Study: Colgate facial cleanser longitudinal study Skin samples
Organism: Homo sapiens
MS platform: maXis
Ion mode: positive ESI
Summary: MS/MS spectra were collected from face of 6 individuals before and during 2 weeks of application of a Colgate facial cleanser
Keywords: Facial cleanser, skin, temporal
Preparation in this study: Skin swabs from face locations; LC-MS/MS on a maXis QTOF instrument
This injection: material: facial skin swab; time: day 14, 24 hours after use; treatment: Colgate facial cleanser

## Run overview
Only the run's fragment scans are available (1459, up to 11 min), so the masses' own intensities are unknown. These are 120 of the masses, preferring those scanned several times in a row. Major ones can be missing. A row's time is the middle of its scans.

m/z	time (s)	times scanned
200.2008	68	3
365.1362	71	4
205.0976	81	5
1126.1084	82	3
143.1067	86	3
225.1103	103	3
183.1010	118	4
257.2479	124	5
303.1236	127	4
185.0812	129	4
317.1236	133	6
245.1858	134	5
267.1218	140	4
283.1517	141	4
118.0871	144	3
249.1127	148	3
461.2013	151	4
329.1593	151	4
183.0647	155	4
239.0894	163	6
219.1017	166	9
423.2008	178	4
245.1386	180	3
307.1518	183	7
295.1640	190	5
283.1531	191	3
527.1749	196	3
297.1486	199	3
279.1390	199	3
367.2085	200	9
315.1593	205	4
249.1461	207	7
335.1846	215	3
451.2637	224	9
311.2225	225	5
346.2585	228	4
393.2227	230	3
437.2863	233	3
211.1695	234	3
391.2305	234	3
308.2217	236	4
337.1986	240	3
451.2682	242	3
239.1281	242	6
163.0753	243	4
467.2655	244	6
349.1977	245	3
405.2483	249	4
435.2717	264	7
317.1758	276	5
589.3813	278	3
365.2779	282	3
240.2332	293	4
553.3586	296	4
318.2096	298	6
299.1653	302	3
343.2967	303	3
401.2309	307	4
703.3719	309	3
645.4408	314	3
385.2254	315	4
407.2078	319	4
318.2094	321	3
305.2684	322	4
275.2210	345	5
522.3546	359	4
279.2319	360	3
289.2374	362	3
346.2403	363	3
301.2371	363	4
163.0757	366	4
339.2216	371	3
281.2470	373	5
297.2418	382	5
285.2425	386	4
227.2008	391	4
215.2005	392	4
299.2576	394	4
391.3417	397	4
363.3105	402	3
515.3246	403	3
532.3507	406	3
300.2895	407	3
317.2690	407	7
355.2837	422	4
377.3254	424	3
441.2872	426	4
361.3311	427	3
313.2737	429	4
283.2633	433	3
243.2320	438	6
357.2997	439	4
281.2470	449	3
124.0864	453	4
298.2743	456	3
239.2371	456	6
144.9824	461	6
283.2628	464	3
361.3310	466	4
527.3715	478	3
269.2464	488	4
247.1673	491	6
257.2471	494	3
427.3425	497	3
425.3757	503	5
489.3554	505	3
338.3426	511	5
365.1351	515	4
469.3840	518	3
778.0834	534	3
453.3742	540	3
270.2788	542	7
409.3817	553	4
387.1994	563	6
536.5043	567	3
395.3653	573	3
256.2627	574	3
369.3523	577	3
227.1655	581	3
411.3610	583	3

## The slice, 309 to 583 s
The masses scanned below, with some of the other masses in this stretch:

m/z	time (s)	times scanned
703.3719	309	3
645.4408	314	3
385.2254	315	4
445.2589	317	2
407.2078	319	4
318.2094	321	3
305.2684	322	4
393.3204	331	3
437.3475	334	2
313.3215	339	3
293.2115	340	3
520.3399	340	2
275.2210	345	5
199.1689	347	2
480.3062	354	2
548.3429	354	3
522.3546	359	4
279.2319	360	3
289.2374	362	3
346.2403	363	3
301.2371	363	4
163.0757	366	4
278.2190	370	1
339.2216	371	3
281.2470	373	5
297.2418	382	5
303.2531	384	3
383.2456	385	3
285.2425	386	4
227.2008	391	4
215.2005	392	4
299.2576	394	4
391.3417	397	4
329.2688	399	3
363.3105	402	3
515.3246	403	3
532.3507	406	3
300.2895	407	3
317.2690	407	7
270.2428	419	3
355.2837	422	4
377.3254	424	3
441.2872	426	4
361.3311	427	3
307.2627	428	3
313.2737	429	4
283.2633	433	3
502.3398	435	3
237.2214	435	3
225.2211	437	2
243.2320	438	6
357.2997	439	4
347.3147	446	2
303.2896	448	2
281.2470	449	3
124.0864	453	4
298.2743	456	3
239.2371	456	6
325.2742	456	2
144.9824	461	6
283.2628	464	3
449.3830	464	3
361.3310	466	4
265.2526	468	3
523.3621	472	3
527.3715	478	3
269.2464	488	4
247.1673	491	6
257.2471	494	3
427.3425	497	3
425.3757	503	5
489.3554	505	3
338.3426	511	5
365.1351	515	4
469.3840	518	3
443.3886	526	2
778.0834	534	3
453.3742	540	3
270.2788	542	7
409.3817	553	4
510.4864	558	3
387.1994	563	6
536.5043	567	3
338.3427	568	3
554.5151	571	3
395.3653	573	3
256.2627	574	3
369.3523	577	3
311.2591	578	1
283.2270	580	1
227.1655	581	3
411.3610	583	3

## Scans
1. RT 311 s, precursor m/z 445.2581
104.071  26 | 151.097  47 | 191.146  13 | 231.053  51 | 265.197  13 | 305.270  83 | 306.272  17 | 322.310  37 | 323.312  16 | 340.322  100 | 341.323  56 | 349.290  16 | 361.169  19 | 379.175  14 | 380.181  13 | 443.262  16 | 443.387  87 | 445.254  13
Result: Precursor loses C6H12O6 to 265.197. Fragments with one fitting formula: 104.071 C4H10NO2+.

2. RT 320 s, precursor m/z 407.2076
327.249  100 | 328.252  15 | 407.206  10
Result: Likely formula C17H36O7S ([M+Na]+, ion C17H36NaO7S+). Estimated probability 0.94. Class: Organic sulfuric acids and derivatives.
Peak formulas, by exact mass:
  407.206 C17H36NaO7S+ precursor
  327.249 C17H36NaO4+
Ranked candidates for C17H36O7S [M+Na]+:
  2-[2-(2-undecoxyethoxy)ethoxy]ethyl hydrogen sulfate, CCCCCCCCCCCOCCOCCOCCOS(=O)(=O)O 0.46
  none of these 0.54

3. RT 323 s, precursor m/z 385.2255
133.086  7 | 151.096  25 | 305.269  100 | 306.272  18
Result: Comes out with scan 2, and the two masses fit one molecule, C17H36O7S, as [M+Na]+ there and [M+H]+ here. Tentatively 2-[2-(2-undecoxyethoxy)ethoxy]ethyl hydrogen sulfate, CCCCCCCCCCCOCCOCCOCCOS(=O)(=O)O or a related isomer (C17H36O7S, [M+H]+). Estimated probability 0.62. Class: Organic sulfuric acids and derivatives.
Peak formulas, by exact mass:
  305.269 C17H37O4+
  151.096 C6H15O4+
  133.086 C6H13O3+

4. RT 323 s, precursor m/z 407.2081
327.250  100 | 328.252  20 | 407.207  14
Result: Comes out with scan 3, and together they fit one molecule, C17H36O7S, as [M+H]+ there and [M+Na]+ here. The ion is then C17H36NaO7S+.
Peak formulas, by exact mass:
  407.207 C17H36NaO7S+ precursor
  327.250 C17H36NaO4+
Ranked candidates for C17H36O7S [M+Na]+:
  2-[2-(2-undecoxyethoxy)ethoxy]ethyl hydrogen sulfate, CCCCCCCCCCCOCCOCCOCCOS(=O)(=O)O 0.46
  none of these 0.54

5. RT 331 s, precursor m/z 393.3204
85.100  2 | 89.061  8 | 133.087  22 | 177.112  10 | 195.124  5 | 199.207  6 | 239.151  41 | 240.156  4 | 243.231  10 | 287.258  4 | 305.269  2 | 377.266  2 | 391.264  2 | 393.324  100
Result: Likely formula C21H44O6 ([M+H]+, ion C21H45O6+). Estimated probability 0.93.
Peak formulas, by exact mass:
  393.324 C21H45O6+ precursor
  305.269 C17H37O4+
  287.258 C17H35O3+
  243.231 C15H31O2+
  239.151 C10H23O6+
  199.207 C13H27O+
  195.124 C8H19O5+
Ranked candidates for C21H44O6 [M+H]+:
  2-[2-[2-[2-(2-undecoxyethoxy)ethoxy]ethoxy]ethoxy]ethanol, CCCCCCCCCCCOCCOCCOCCOCCOCCO 0.35
  none of these 0.65

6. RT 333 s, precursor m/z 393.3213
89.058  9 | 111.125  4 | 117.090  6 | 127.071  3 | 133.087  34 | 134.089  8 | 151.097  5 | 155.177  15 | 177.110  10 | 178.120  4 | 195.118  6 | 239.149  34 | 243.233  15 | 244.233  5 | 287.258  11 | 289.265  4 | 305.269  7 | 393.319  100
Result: Likely formula C21H44O6 ([M+H]+, ion C21H45O6+). Estimated probability 0.91. Class: Organooxygen compounds.
Peak formulas, by exact mass:
  393.319 C21H45O6+ precursor
  305.269 C17H37O4+
  287.258 C17H35O3+
  243.233 C15H31O2+
  239.149 C10H23O6+
  151.097 C6H15O4+
  117.090 C6H13O2+
Ranked candidates for C21H44O6 [M+H]+:
  2-[2-[2-[2-(2-undecoxyethoxy)ethoxy]ethoxy]ethoxy]ethanol, CCCCCCCCCCCOCCOCCOCCOCCOCCO 0.35
  none of these 0.65

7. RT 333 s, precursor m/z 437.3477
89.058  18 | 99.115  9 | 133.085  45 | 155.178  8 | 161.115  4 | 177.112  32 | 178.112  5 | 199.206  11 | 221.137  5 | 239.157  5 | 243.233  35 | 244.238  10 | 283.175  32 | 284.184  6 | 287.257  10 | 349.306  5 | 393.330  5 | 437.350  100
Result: Likely formula C23H48O7 ([M+H]+, ion C23H49O7+). Estimated probability 0.91. Class: Organooxygen compounds.
Peak formulas, by exact mass:
  437.350 C23H49O7+ precursor
  287.257 C17H35O3+
  283.175 C12H27O7+
  243.233 C15H31O2+
  221.137 C10H21O5+
  199.206 C13H27O+
  177.112 C8H17O4+
  133.085 C6H13O3+
Ranked candidates for C23H48O7 [M+H]+:
  CCCCCCCCCCCOCCOCCOCCOCCOCCOCCO 0.40
  none of these 0.60

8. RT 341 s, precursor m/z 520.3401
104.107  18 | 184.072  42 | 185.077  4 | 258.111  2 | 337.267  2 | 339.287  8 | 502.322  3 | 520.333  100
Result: Lipid: LPC 18:2 (C26H50NO7P, [M+H]+).
Peak formulas, by exact mass:
  339.287 C21H39O3+
  184.072 C5H15NO4P+
  104.107 C5H14NO+

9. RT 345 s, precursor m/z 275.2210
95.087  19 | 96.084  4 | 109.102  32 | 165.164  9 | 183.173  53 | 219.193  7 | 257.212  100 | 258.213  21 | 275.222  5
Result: Lipid MG 12:0 (C15H30O4, [M+H]+); chains and positions are not fixed. Estimated probability 0.90.
Peak formulas, by exact mass:
  275.222 C15H31O4+ precursor
  257.212 C15H29O3+
  183.173 C12H23O+
  165.164 C12H21+
  109.102 C8H13+

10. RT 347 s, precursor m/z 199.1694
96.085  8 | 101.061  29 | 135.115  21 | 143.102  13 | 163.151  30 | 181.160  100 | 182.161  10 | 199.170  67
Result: Likely formula C12H22O2 ([M+H]+, ion C12H23O2+). Estimated probability 0.97.
Peak formulas, by exact mass:
  199.170 C12H23O2+ precursor
  181.160 C12H21O+
  101.061 C5H9O2+
Ranked candidates for C12H22O2 [M+H]+:
  gamma-Dodecalactone, CCCCCCCCC1CCC(=O)O1 0.35
  none of these 0.65

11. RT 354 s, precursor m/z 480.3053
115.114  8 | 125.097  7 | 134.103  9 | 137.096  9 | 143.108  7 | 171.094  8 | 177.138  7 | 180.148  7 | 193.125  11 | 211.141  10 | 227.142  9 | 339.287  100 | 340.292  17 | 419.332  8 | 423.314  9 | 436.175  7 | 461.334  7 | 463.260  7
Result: [M+H]+ of LPE 18:1, C23H46NO7P (rule-based lipid annotation).
Peak formulas, by exact mass:
  339.287 C21H39O3+
  143.108 C8H15O2+
  137.096 C9H13O+
  125.097 C8H13O+

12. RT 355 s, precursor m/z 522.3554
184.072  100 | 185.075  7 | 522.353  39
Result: The ion is C26H53NO7P+. Estimated probability 1.00. Class: Glycerophospholipids.
Peak formulas, by exact mass:
  522.353 C26H53NO7P+ precursor
  184.072 C5H15NO4P+

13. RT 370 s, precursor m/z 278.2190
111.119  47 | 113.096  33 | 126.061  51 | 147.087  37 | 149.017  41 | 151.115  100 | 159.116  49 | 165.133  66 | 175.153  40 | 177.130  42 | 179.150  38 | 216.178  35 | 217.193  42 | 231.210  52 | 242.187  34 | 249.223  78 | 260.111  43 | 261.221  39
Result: Ion formula probably C18H29O2+. What was isolated is the M+1 isotope of that ion.

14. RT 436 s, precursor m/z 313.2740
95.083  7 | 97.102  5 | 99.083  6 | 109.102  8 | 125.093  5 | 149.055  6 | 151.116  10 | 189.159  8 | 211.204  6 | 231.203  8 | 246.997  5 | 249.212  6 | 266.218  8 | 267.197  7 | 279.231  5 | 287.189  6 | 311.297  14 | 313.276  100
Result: Ion formula probably C19H37O3+. A better scan would help confirm this.

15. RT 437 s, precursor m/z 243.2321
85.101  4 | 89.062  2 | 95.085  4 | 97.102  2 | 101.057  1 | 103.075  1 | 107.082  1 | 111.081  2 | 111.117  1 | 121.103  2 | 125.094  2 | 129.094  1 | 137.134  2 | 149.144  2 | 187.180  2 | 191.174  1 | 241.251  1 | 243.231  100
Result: Likely formula C15H30O2 ([M+H]+, ion C15H31O2+).

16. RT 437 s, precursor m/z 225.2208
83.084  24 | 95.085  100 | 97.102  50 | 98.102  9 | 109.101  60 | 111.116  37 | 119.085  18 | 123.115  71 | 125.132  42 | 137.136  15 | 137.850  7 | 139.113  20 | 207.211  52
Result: Precursor loses H2O to 207.211. Fragments with one fitting formula: 125.132 C9H17+, 111.116 C8H15+, 109.101 C8H13+, 97.102 C7H13+.

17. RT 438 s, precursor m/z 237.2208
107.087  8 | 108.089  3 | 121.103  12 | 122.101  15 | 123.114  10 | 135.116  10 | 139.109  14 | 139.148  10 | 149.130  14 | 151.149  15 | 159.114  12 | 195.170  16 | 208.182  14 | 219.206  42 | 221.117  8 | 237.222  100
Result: Likely formula C16H28O ([M+H]+, ion C16H29O+).

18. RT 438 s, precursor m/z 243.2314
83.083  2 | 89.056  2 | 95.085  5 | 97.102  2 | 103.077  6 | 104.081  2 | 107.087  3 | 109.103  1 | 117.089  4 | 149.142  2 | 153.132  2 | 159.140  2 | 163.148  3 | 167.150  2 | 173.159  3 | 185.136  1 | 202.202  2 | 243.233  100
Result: The ion is C15H31O2+.

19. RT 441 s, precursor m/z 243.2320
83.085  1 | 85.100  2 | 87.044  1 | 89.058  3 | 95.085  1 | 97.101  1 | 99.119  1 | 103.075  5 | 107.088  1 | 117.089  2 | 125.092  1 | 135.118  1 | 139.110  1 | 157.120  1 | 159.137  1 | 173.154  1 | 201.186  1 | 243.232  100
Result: Likely formula C15H30O2 ([M+H]+, ion C15H31O2+). Estimated probability 0.94. Class: Fatty Acyls.
Peak formulas, by exact mass:
  243.232 C15H31O2+ precursor
  201.186 C12H25O2+
  173.154 C10H21O2+
  103.075 C5H11O2+
  97.101 C7H13+
  95.085 C7H11+
  87.044 C4H7O2+
  85.100 C6H13+
  83.085 C6H11+
Ranked candidates for C15H30O2 [M+H]+:
  Pentadecanoic acid, CCCCCCCCCCCCCCC(=O)O 0.21
  Methyl tetradecanoate, CCCCCCCCCCCCCC(=O)OC 0.06
  none of these 0.73

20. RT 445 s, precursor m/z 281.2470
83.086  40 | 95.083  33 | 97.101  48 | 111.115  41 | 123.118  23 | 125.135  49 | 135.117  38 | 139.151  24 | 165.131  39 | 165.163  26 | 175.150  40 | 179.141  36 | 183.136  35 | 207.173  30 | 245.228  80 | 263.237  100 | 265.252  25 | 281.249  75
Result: The ion is C18H33O2+.

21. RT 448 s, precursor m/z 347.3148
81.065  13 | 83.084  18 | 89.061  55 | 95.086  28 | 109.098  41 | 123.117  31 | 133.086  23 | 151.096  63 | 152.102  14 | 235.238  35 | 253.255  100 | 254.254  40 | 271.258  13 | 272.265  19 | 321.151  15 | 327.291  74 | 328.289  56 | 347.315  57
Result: Ion formula probably C20H43O4+. A better scan would help confirm this.

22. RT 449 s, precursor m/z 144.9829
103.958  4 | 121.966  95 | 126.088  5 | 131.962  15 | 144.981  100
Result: Likely chromium adduct ion: CrC2H7NO3+. Estimated probability 0.86.

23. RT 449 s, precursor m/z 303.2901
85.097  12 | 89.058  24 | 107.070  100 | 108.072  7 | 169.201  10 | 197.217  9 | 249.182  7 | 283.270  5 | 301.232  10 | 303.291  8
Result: Likely formula C18H38O3 ([M+H]+, ion C18H39O3+). A better scan would help confirm this. Estimated probability 0.87.
Peak formulas, by exact mass:
  303.291 C18H39O3+ precursor
  107.070 C4H11O3+
Ranked candidates for C18H38O3 [M+H]+:
  2-(2-tetradecoxyethoxy)ethanol, CCCCCCCCCCCCCCOCCOCCO 0.41
  none of these 0.59

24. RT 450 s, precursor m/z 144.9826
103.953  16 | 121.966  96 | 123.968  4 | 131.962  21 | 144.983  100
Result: Ion formula probably C5H2N2NaS+. A better scan would help confirm this. Much of the strong signal is not assigned to this ion.

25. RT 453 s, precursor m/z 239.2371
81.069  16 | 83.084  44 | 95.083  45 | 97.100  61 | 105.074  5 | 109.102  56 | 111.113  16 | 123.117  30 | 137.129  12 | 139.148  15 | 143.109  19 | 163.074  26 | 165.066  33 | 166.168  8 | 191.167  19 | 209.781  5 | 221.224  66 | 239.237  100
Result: The ion is C16H31O+. A better scan would help confirm this.

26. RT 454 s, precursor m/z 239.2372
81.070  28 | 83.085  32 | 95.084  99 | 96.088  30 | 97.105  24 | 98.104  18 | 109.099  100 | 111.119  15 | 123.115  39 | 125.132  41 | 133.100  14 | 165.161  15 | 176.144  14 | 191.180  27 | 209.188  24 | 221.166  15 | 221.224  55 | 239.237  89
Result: The ion is C16H31O+. A better scan would help confirm this.

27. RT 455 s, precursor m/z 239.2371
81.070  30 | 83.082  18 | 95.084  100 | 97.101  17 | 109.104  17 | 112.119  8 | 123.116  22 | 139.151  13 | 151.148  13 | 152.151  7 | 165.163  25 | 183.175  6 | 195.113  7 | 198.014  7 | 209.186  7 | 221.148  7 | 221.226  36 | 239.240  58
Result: Precursor loses H2O to 221.226. Formula candidates: C16H31O+, score 0.94. Under C16H31O+: fragment formulas: 221.226 C16H29+, 183.175 C12H23O+, 165.163 C12H21+, 151.148 C11H19+, 123.116 C9H15+, 97.101 C7H13+, 95.084 C7H11+, 81.070 C6H9+.

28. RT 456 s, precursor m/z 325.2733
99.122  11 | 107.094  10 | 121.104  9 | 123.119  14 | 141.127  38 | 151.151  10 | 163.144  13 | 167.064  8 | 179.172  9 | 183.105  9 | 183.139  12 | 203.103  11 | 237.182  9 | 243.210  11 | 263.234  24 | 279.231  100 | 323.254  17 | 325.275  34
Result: Ion formula probably C20H37O3+. Estimated probability 0.87.
Peak formulas, by exact mass:
  325.275 C20H37O3+ precursor
  279.231 C18H31O2+
  243.210 C18H27+
  183.139 C11H19O2+
  141.127 C9H17O+

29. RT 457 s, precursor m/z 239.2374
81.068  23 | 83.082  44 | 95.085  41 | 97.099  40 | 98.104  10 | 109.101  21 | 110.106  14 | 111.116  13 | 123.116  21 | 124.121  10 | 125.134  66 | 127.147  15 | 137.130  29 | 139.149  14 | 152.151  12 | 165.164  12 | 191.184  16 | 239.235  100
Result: The ion is C16H31O+. A better scan would help confirm this.

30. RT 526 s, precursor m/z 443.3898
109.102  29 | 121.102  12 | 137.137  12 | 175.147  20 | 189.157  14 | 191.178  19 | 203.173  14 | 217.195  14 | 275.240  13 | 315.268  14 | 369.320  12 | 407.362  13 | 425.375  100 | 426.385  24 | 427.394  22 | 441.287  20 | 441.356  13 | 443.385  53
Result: The ion is C30H51O2+. Estimated probability 0.95.
Peak formulas, by exact mass:
  443.385 C30H51O2+ precursor
  425.375 C30H49O+
  315.268 C22H35O+
  217.195 C16H25+
  175.147 C13H19+
  121.102 C9H13+
  109.102 C8H13+

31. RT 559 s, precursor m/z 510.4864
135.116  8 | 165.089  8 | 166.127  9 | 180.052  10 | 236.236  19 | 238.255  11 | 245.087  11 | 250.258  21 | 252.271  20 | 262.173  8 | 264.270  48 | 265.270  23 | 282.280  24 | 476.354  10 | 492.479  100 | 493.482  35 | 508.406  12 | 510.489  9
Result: Lipid: Cer 32:1;O2 (C32H63NO3, [M+H]+).
Peak formulas, by exact mass:
  510.489 C32H64NO3+ precursor
  492.479 C32H62NO2+
  282.280 C18H36NO+
  264.270 C18H34N+
  236.236 C16H30N+
  135.116 C10H15+

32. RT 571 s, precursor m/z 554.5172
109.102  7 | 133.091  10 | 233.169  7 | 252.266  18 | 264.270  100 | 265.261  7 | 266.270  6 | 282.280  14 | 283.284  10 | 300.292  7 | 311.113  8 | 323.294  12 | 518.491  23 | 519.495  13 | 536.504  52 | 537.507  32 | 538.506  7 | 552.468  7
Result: Likely formula C34H67NO4 ([M+H]+, ion C34H68NO4+). Estimated probability 0.92.
Peak formulas, by exact mass:
  536.504 C34H66NO3+
  518.491 C34H64NO2+
  323.294 C21H39O2+
  300.292 C18H38NO2+
  282.280 C18H36NO+
  264.270 C18H34N+
  109.102 C8H13+

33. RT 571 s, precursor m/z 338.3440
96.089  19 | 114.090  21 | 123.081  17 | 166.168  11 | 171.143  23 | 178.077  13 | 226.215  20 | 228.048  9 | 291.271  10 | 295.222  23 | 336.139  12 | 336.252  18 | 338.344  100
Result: Ion formula probably C22H44NO+. A better scan would help confirm this.

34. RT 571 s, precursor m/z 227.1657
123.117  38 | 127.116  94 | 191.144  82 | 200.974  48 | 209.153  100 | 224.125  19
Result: Ion formula probably C13H23O3+. A better scan would help confirm this. Estimated probability 0.85.
Peak formulas, by exact mass:
  209.153 C13H21O2+
  191.144 C13H19O+
  123.117 C9H15+
Ranked candidates for C13H22O3 [M+H]+:
  6,6-dimethyl-2,5,10-undecanetrione, CC(=O)CCCC(C)(C)C(=O)CCC(C)=O 0.27
  4-(2,2-dimethyl-5-prop-2-enyl-1,3-dioxan-5-yl)butan-2-one, C=CCC1(CCC(C)=O)COC(C)(C)OC1 0.06
  prop-2-enyl 4-ethyl-3-hydroxyoct-4-enoate, C=CCOC(=O)CC(O)C(=CCCC)CC 0.04
  none of these 0.63

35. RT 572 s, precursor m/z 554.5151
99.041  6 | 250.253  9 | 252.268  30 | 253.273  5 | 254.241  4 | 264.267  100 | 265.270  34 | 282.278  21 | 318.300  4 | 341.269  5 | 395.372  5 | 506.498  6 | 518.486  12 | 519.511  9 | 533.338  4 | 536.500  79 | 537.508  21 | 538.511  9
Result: Likely formula C34H67NO4 ([M+H]+, ion C34H68NO4+). Estimated probability 0.96.
Peak formulas, by exact mass:
  536.500 C34H66NO3+
  341.269 C20H37O4+
  318.300 C18H40NO3+
  282.278 C18H36NO+
  264.267 C18H34N+
  252.268 C17H34N+
  250.253 C17H32N+

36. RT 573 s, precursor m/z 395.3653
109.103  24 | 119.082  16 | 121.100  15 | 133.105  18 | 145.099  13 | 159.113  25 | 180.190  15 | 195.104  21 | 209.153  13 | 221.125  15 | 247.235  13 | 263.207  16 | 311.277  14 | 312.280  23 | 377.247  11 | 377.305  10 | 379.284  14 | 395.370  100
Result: Ion formula probably C29H47+. A better scan would help confirm this. Much of the strong signal is not assigned to this ion.

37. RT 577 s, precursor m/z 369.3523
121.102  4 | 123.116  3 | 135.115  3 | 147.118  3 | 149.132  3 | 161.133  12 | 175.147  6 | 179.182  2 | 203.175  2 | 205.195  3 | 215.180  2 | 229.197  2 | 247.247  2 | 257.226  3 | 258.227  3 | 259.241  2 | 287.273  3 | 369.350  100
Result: The ion is C27H45+. Estimated probability 0.91.
Peak formulas, by exact mass:
  369.350 C27H45+ precursor
  287.273 C21H35+
  259.241 C19H31+
  257.226 C19H29+
  215.180 C16H23+
  205.195 C15H25+
  161.133 C12H17+
  149.132 C11H17+
  147.118 C11H15+
  123.116 C9H15+
  121.102 C9H13+

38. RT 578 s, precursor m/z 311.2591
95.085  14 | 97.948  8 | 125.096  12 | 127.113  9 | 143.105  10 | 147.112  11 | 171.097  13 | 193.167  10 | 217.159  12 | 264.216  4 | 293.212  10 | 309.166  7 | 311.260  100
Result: Ion formula probably C19H35O3+. This spectrum alone may not be enough to confirm it.

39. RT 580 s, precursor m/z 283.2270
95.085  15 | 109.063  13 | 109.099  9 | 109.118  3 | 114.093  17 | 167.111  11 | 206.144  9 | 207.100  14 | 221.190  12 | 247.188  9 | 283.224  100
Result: Ion formula probably C17H31O3+. This spectrum alone may not be enough to confirm it.

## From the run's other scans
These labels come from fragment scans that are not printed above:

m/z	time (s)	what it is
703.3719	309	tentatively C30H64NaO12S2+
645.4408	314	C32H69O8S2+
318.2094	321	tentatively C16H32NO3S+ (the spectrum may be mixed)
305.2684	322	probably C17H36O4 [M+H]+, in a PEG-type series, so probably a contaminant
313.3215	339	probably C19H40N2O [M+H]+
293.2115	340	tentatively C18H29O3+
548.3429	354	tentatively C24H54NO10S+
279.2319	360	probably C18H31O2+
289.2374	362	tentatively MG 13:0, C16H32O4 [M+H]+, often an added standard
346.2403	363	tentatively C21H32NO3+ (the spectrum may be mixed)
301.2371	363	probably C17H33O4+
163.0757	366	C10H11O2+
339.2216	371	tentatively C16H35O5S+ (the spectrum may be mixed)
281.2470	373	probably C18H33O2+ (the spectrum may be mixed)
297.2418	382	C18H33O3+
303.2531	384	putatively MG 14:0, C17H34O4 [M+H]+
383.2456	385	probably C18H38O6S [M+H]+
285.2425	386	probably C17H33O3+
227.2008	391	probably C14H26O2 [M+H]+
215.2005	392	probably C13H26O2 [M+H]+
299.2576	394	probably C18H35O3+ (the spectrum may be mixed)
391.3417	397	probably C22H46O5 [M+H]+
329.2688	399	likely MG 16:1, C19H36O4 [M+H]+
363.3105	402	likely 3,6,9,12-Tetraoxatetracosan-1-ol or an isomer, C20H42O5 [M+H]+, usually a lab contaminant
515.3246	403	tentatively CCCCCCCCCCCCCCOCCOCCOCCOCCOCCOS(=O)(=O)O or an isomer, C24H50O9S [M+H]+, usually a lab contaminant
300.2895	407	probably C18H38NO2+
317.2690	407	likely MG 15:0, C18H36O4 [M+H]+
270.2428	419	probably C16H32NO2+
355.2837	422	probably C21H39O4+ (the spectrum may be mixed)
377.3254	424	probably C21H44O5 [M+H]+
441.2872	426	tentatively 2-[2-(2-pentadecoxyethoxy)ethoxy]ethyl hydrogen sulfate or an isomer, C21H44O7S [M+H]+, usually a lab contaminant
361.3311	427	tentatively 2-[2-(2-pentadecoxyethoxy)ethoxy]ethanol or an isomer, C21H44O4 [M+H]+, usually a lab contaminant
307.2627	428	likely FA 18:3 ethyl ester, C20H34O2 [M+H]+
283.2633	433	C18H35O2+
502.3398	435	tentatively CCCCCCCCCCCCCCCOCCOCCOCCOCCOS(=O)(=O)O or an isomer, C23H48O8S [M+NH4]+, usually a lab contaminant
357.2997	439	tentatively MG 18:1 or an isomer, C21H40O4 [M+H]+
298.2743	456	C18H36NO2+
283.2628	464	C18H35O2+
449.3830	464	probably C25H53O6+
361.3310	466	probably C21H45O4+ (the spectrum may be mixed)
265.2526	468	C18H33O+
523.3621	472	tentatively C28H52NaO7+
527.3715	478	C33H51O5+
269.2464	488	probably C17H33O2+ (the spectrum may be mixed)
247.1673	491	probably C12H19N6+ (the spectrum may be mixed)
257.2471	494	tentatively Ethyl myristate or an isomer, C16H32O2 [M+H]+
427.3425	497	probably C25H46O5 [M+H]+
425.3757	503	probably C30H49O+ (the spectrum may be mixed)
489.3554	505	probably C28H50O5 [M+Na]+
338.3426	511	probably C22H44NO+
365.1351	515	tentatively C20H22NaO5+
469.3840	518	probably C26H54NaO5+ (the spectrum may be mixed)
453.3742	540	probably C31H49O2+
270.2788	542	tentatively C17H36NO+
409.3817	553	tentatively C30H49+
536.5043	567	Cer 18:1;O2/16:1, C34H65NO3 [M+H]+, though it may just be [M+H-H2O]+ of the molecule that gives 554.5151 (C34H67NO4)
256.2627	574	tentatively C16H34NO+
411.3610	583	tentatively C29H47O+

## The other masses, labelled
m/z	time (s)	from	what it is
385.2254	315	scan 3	tentatively 2-[2-(2-undecoxyethoxy)ethoxy]ethyl hydrogen sulfate or an isomer, C17H36O7S [M+H]+, usually a lab contaminant
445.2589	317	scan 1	unlabelled
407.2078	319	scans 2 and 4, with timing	probably [M+Na]+ of the molecule that gives 385.2254 (C17H36O7S), usually a lab contaminant
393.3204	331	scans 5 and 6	probably C21H44O6 [M+H]+, in a PEG-type series, so probably a contaminant
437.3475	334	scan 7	probably C23H48O7 [M+H]+, in a PEG-type series, so probably a contaminant
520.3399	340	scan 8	LPC 18:2, C26H50NO7P [M+H]+
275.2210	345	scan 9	MG 12:0, C15H30O4 [M+H]+
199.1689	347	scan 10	probably C12H22O2 [M+H]+
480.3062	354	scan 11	LPE 18:1, C23H46NO7P [M+H]+
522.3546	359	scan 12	C26H53NO7P+
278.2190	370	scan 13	perhaps an isotope peak of C18H29O2+
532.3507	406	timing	probably [M+NH4]+ of the molecule that gives 515.3246 (tentatively CCCCCCCCCCCCCCOCCOCCOCCOCCOCCOS(=O)(=O)O or an isomer), usually a lab contaminant
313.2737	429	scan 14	tentatively C19H37O3+
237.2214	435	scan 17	probably C16H28O [M+H]+
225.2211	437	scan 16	unlabelled
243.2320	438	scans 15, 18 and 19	probably C15H30O2 [M+H]+
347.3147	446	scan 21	tentatively C20H43O4+
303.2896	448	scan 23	probably C18H38O3 [M+H]+
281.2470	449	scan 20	probably C18H33O2+
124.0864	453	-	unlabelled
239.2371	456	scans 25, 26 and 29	probably C16H31O+
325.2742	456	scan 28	tentatively C20H37O3+
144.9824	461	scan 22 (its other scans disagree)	probably a chromium adduct ion
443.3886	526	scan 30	C30H51O2+
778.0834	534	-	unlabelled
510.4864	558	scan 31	Cer 32:1;O2, C32H63NO3 [M+H]+
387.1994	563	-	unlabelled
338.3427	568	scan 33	tentatively C22H44NO+
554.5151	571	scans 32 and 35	probably C34H67NO4 [M+H]+
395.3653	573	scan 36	tentatively C29H47+ (the spectrum may be mixed)
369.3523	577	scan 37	C27H45+
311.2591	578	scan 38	tentatively C19H35O3+
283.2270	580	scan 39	tentatively C17H31O3+
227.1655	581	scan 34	tentatively C13H23O3+

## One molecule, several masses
- At 315 s, 2 masses probably come from one molecule, tentatively 2-[2-(2-undecoxyethoxy)ethoxy]ethyl hydrogen sulfate or an isomer (C17H36O7S), usually a lab contaminant: 385.2254 [M+H]+ and 407.2078 [M+Na]+.
- At 403 s, 2 masses probably come from one molecule, tentatively CCCCCCCCCCCCCCOCCOCCOCCOCCOCCOS(=O)(=O)O or an isomer (C24H50O9S), usually a lab contaminant: 515.3246 [M+H]+ and 532.3507 [M+NH4]+.